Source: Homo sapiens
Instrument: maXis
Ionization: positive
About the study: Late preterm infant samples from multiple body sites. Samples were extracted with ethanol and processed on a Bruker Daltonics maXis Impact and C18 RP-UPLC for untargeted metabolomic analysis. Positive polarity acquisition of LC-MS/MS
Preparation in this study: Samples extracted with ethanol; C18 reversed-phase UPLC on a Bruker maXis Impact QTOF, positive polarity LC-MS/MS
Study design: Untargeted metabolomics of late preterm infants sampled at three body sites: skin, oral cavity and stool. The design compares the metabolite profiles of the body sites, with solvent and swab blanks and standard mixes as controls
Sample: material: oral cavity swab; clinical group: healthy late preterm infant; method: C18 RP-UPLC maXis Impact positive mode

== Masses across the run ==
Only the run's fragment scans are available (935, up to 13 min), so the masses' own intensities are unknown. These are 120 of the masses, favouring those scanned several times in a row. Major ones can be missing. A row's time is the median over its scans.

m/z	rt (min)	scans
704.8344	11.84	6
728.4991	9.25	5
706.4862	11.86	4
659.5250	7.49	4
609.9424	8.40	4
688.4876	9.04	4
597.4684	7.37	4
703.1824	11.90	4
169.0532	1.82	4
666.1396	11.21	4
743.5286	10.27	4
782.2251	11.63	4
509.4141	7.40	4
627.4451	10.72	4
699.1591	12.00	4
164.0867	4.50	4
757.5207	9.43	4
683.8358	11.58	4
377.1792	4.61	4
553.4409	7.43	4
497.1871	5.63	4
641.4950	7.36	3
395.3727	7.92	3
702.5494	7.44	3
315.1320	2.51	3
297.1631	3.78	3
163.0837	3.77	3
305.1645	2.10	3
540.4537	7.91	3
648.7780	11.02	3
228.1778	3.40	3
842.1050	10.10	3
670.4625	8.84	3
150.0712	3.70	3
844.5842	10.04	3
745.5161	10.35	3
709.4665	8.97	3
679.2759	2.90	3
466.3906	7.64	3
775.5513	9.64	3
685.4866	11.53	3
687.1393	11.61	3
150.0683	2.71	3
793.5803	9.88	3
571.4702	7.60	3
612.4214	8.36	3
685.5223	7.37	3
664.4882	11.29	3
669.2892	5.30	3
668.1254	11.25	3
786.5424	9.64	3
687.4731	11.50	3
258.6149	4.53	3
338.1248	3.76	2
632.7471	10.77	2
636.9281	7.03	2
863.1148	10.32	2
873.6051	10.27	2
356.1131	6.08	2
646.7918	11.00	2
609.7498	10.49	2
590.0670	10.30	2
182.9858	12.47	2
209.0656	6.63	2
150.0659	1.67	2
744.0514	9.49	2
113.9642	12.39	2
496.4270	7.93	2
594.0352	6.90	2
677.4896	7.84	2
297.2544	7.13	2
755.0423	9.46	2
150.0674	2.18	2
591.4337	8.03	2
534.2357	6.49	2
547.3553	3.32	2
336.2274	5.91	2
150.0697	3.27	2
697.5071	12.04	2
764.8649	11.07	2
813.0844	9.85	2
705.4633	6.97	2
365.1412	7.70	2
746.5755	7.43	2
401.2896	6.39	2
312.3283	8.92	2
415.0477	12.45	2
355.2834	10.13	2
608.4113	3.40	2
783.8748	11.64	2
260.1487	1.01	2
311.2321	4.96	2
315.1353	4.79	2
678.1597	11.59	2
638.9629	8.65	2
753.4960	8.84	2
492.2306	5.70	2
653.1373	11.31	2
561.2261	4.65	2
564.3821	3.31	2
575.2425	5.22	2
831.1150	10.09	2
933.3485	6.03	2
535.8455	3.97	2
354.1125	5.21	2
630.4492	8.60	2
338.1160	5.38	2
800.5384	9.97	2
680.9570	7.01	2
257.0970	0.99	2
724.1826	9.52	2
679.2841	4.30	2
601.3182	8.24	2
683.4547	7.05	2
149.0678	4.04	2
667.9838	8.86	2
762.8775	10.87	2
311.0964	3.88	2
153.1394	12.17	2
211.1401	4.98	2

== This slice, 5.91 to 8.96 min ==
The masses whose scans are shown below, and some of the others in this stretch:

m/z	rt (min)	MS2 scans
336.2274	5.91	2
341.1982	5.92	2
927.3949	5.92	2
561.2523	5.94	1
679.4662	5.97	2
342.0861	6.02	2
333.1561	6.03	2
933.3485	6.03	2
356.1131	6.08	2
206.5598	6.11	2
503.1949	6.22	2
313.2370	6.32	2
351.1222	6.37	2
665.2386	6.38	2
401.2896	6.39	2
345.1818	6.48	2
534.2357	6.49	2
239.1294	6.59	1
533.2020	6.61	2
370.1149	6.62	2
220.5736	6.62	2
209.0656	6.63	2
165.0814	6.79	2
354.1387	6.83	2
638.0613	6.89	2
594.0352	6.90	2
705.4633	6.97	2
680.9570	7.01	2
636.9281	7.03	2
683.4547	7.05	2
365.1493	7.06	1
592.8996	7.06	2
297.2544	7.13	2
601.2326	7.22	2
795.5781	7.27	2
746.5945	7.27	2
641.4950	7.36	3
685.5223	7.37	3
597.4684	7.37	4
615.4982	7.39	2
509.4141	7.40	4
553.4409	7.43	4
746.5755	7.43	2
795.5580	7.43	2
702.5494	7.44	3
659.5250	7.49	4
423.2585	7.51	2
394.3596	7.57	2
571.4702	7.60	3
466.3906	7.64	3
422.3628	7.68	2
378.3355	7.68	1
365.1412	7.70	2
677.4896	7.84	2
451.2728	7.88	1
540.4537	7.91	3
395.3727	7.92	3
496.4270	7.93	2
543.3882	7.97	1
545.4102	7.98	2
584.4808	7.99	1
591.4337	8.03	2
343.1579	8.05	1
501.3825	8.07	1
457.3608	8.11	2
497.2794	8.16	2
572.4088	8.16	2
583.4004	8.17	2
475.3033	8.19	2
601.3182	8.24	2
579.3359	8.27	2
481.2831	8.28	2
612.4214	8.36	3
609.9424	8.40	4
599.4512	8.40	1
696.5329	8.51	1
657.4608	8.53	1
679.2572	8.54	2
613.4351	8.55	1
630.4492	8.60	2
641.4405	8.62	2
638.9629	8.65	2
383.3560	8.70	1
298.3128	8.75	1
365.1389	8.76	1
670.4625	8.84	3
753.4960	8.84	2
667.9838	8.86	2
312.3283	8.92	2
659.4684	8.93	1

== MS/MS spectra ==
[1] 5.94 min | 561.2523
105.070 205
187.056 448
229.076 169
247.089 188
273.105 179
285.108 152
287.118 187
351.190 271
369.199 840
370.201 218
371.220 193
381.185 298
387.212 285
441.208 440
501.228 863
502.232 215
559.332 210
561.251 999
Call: Losses from the precursor: C2H4O2 to 501.228, C6H12O6 to 381.185.

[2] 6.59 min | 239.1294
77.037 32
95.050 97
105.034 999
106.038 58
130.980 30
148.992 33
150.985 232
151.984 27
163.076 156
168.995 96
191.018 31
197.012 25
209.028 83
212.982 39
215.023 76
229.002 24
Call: C13H19O4+; most likely C13H18O4 as [M+H]+. No structure assigned. Class: Benzene and substituted derivatives. This scan alone may not settle the call.

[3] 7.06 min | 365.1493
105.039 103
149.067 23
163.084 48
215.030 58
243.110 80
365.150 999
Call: Candidate ion formulas, none certain: C13H25N4O6S+ 0.09.

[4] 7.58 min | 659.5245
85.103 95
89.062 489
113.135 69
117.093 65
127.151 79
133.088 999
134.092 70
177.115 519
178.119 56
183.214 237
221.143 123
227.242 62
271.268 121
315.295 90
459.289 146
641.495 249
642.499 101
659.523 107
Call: Best ion formula, uncertain: C39H72NaO6+. This spectrum alone may not be enough to confirm it. Much of the strong signal is not assigned to this ion.

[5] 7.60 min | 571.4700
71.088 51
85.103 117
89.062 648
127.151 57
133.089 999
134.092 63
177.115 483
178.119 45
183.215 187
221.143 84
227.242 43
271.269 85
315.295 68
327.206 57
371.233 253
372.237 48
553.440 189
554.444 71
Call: Fragments with one fitting formula: 85.103 C6H13+, 71.088 C5H11+.

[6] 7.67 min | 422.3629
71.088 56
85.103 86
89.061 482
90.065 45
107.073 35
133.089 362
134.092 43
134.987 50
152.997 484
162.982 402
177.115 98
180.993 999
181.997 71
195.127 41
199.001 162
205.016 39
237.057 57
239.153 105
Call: Fragments with one fitting formula: 89.061 C4H9O2+, 85.103 C6H13+.

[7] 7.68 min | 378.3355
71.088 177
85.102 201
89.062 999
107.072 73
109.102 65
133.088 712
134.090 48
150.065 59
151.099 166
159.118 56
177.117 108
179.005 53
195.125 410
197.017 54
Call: Best ion formula, uncertain: C22H45NNaO2+. This ion alone may not settle the call.

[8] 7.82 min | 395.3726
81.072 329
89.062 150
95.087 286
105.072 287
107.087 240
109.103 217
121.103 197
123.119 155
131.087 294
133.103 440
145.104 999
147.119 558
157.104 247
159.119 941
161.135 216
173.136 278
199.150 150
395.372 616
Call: Best ion formula, uncertain: C29H47+. This scan alone may not settle the call. Much of the strong signal is not assigned to this ion.

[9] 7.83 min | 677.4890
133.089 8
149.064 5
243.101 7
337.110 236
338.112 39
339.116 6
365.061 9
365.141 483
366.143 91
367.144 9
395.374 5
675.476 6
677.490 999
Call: Best ion formula, uncertain: C34H70NaO11+. This ion alone may not settle the call.

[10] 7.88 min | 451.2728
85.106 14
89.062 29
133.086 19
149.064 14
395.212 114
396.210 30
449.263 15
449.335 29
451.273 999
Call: Losses from the precursor: C4H8 to 395.212. Best ion formula, uncertain: C23H40NaO7+. This ion alone may not settle the call.

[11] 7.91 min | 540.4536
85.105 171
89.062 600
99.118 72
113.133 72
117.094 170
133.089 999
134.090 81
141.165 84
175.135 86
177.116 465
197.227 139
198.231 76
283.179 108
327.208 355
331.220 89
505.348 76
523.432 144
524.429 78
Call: Best ion formula, uncertain: C28H62NO8+. This scan alone may not settle the call.

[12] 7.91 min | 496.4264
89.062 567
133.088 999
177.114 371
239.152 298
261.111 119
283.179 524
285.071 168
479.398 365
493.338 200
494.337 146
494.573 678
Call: Losses from the precursor: NH3 to 479.398. Best ion formula, uncertain: C26H58NO7+. This scan alone may not settle the call.

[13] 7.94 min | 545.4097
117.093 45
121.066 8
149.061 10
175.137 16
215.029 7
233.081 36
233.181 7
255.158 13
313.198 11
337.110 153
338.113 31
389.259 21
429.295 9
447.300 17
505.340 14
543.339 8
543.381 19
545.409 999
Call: Best ion formula, uncertain: C28H58NaO8+. This ion alone may not settle the call.

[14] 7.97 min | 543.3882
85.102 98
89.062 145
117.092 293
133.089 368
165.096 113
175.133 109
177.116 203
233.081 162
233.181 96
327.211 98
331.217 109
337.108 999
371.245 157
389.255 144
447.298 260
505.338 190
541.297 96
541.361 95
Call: Fragments with one fitting formula: 89.062 C4H9O2+, 85.102 C6H13+.

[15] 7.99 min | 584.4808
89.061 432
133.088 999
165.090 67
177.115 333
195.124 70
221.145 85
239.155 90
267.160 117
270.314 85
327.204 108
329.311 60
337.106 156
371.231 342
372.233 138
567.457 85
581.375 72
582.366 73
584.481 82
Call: Best ion formula, uncertain: C30H66NO9+. This scan alone may not settle the call.

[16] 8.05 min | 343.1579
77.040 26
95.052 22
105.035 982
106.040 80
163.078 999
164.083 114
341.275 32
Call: Tentatively Di(propylene glycol) dibenzoate, CC(COCC(C)OC(=O)c1ccccc1)OC(=O)c1ccccc1 (C20H22O5, [M+H]+).

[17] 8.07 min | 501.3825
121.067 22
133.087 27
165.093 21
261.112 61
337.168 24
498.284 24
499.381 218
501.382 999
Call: Best ion formula, uncertain: C26H54NaO7+. This ion alone may not settle the call.

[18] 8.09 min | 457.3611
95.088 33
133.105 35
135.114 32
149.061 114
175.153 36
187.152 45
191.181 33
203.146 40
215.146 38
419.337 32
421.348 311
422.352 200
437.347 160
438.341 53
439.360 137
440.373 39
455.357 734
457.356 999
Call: Best ion formula, uncertain: C30H47O3+. What was isolated is the M+2 isotope of that ion.

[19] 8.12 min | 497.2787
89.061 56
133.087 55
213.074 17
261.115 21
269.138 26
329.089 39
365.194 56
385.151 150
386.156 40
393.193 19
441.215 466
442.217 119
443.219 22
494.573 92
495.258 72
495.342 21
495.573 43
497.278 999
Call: Losses from the precursor: C4H8 to 441.215. Tentatively bis(2,4-ditert-butylphenyl) hydrogen phosphate, CC(C)(C)c1ccc(OP(=O)(O)Oc2ccc(C(C)(C)C)cc2C(C)(C)C)c(C(C)(C)C)c1 (C28H43O4P, [M+Na]+). Class: Organic phosphoric acids and derivatives. This ion alone may not settle the call.

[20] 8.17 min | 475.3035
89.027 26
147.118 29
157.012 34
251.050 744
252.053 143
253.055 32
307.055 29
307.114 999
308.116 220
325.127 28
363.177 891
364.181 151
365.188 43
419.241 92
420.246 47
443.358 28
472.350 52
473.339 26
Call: Ion formula C28H44O4P+; adduct and structure open. This scan alone may not settle the call. Much of the strong signal is not assigned to this ion.

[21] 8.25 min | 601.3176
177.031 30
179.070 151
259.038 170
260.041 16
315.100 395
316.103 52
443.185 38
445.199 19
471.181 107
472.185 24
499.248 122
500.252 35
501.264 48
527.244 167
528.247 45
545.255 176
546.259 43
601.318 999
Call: Losses from the precursor: C4H8 to 545.255. C28H51NaO10P+; most likely C28H51O10P as [M+Na]+. No structure assigned. This scan alone may not settle the call.

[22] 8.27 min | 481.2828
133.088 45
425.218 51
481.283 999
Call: Losses from the precursor: C4H8 to 425.218. Best ion formula, uncertain: C32H37N2O2+. This scan alone may not settle the call.
Possible structures for C32H36N2O2 [M+H]+ (probability): 0.06 4-[4-(4-butoxyanilino)phenyl]-N-(4-butoxyphenyl)aniline, CCCCOc1ccc(Nc2ccc(-c3ccc(Nc4ccc(OCCCC)cc4)cc3)cc2)cc1; 0.05 CCCCn1c2cc3c(=O)c4c(C)cc(C)cc4n(CCCC)c3cc2c(=O)c2c(C)cc(C)cc21; 0.03 2,5,9-tributyl-12H-quinolino[2,3-b]acridine-7,14-dione, CCCCc1ccc2[nH]c3cc4c(=O)c5cc(CCCC)ccc5n(CCCC)c4cc3c(=O)c2c1; 0.86 something else

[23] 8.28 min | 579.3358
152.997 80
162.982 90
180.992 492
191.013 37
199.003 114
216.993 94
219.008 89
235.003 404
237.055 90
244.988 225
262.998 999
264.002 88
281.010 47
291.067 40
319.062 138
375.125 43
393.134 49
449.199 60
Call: Comes out with scan 21, and the two masses fit one molecule, C28H51O10P, as [M+Na]+ there and [M+H]+ here. That would make the ion C28H52O10P+.

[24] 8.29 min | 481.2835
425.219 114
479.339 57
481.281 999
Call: Losses from the precursor: C4H8 to 425.219. Best ion formula, uncertain: C32H37N2O2+. This scan alone may not settle the call.
Possible structures for C32H36N2O2 [M+H]+ (probability): 0.06 4-[4-(4-butoxyanilino)phenyl]-N-(4-butoxyphenyl)aniline, CCCCOc1ccc(Nc2ccc(-c3ccc(Nc4ccc(OCCCC)cc4)cc3)cc2)cc1; 0.05 CCCCn1c2cc3c(=O)c4c(C)cc(C)cc4n(CCCC)c3cc2c(=O)c2c(C)cc(C)cc21; 0.03 2,5,9-tributyl-12H-quinolino[2,3-b]acridine-7,14-dione, CCCCc1ccc2[nH]c3cc4c(=O)c5cc(CCCC)ccc5n(CCCC)c4cc3c(=O)c2c1; 0.86 something else

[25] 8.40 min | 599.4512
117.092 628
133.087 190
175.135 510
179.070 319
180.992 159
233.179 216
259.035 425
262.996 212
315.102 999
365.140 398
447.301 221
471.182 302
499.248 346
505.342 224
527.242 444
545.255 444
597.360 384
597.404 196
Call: Candidate ion formulas, none certain: C32H64NaO8+ 0.09.

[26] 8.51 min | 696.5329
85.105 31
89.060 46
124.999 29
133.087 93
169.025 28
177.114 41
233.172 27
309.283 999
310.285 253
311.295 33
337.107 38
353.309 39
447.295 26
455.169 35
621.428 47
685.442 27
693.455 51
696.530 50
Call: [M+NH4]+ of C36H70O11; a weak lead is CCCCCCCCC=CCCCCCCCC(=O)OCCOCCOCCOCCOCCOCCOCCOCCOCCO or something close to it.

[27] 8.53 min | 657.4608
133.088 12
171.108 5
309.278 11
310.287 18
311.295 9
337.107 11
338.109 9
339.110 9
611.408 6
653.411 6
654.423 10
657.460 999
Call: [M+Na]+ of C34H66O10; a weak lead is CCCCCCCCC=CCCCCCCCC(=O)OCCOCCOCCOCCOCCOCCOCCOCCO or something close to it. Class: Fatty Acyls. This ion alone may not settle the call.

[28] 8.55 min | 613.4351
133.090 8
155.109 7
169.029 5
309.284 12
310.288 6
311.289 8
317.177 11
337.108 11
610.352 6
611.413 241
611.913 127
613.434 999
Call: Ion formula C32H62NaO9+; adduct and structure open. This ion alone may not settle the call.

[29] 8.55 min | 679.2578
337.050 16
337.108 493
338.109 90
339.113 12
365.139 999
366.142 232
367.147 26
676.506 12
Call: Candidate ion formulas, none certain: C33H43O15+ 0.26.

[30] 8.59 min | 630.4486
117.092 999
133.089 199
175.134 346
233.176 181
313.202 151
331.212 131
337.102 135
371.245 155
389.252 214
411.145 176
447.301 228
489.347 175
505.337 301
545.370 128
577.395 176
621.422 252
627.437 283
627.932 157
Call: Best ion formula, uncertain: C32H65NNaO9+. This ion alone may not settle the call.

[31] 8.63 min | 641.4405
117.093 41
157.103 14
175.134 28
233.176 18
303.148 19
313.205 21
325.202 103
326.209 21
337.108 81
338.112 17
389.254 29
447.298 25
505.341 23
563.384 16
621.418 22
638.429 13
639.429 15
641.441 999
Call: Fragments with one fitting formula: 117.093 C6H13O2+. Candidate ion formulas, none certain: C32H66O10P+ 0.10.

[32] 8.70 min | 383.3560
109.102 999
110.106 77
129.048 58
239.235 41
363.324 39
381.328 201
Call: C24H47O3+; most likely C24H46O3 as [M+H]+. No structure assigned.

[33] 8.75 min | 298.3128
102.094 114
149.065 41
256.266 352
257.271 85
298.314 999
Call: Losses from the precursor: C3H6 to 256.266. [M+H]+ of C19H39NO; probably 3-methylbutan-1-amine tetradecanoyl chloride, CCCCCCCCCCCCCC(=O)NCCC(C)C or a near isomer. This scan alone may not settle the call.

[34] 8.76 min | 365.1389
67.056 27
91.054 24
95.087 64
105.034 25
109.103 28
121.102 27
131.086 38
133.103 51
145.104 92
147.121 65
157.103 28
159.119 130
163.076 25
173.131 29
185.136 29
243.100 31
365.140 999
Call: Best ion formula, uncertain: C22H21O5+.

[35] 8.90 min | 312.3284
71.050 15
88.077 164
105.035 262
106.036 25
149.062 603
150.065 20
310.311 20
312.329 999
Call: Ion formula C20H42NO+; adduct and structure open. This scan alone may not settle the call.

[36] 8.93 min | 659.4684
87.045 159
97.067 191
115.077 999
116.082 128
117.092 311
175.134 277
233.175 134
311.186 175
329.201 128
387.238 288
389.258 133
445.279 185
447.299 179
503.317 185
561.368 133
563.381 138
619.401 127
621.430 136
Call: Fragments with one fitting formula: 87.045 C4H7O2+. Candidate ion formulas, none certain: C36H68O8P+ 0.10.

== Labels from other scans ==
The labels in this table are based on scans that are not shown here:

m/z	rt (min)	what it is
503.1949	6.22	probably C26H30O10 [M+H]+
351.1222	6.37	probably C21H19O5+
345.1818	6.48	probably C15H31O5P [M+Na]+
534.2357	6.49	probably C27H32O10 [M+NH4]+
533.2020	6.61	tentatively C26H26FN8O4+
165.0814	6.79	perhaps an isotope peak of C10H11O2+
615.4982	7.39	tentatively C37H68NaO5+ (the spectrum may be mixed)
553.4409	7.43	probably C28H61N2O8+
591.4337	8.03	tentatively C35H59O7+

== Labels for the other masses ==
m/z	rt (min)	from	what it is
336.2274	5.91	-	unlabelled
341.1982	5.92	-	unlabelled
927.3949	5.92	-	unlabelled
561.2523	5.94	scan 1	unlabelled
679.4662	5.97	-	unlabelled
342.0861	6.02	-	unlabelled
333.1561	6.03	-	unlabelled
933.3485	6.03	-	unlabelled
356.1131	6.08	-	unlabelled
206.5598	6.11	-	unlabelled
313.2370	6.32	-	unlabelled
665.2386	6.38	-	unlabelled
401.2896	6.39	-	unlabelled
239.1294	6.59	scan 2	probably C13H18O4 [M+H]+
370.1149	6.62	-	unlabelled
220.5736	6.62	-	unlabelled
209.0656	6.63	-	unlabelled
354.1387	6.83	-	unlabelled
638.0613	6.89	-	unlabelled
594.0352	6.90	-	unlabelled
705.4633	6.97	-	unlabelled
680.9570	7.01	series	likely a PEG-type polymer or detergent, in a series with steps of C2H4O
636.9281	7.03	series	likely a PEG-type polymer or detergent, in a series with steps of C2H4O
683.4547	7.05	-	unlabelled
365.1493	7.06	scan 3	unlabelled
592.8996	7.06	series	likely a PEG-type polymer or detergent, in a series with steps of C2H4O
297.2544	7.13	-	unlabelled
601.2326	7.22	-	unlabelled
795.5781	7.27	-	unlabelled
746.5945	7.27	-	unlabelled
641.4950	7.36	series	likely a PEG-type polymer or detergent, in a series with steps of C2H4O
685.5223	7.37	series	likely a PEG-type polymer or detergent, in a series with steps of C2H4O
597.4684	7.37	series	likely a PEG-type polymer or detergent, in a series with steps of C2H4O
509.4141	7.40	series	likely a PEG-type polymer or detergent, in a series with steps of C2H4O
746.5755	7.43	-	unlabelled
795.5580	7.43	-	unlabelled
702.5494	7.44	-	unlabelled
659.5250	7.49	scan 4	tentatively C39H72NaO6+ (the spectrum may be mixed)
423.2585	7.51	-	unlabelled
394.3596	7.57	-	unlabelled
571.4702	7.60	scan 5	unlabelled
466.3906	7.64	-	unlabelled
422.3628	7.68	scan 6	unlabelled
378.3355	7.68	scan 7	tentatively C22H45NNaO2+
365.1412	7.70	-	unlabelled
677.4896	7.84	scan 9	tentatively C34H70NaO11+
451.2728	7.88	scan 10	tentatively C23H40NaO7+
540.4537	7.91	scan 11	tentatively C28H62NO8+
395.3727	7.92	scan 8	tentatively C29H47+ (the spectrum may be mixed)
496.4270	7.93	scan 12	tentatively C26H58NO7+
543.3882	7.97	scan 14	unlabelled
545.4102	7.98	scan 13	tentatively C28H58NaO8+
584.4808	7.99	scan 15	tentatively C30H66NO9+
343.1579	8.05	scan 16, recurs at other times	tentatively Di(propylene glycol) dibenzoate, C20H22O5 [M+H]+, usually a lab contaminant (perhaps background, or a peak's tail)
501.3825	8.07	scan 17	tentatively C26H54NaO7+
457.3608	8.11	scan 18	perhaps an isotope peak of C30H47O3+
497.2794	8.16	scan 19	tentatively bis(2,4-ditert-butylphenyl) hydrogen phosphate, C28H43O4P [M+Na]+, usually a lab contaminant
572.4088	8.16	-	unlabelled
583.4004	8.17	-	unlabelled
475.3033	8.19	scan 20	probably C28H44O4P+ (the spectrum may be mixed)
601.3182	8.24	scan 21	probably C28H51O10P [M+Na]+
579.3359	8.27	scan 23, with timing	probably [M+H]+ of the molecule that gives 601.3182 (C28H51O10P)
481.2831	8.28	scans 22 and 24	tentatively C32H37N2O2+
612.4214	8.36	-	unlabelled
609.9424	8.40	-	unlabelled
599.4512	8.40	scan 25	unlabelled
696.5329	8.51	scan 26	tentatively CCCCCCCCC=CCCCCCCCC(=O)OCCOCCOCCOCCOCCOCCOCCOCCOCCO or an isomer, C36H70O11 [M+NH4]+, usually a lab contaminant
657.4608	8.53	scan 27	tentatively CCCCCCCCC=CCCCCCCCC(=O)OCCOCCOCCOCCOCCOCCOCCOCCO or an isomer, C34H66O10 [M+Na]+, usually a lab contaminant
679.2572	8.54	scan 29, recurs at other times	unlabelled (perhaps background, or a peak's tail)
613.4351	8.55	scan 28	probably C32H62NaO9+
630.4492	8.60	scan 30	tentatively C32H65NNaO9+
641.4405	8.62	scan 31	unlabelled
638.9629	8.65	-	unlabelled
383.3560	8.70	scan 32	probably C24H46O3 [M+H]+
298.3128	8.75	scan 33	likely 3-methylbutan-1-amine tetradecanoyl chloride or an isomer, C19H39NO [M+H]+
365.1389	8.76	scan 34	tentatively C22H21O5+
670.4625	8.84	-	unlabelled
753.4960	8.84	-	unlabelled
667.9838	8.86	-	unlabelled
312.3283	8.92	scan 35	probably C20H42NO+
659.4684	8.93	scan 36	unlabelled

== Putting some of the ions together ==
- At 8.24 min, 2 masses probably come from one molecule, C28H51O10P: 601.3182 [M+Na]+ and 579.3359 [M+H]+.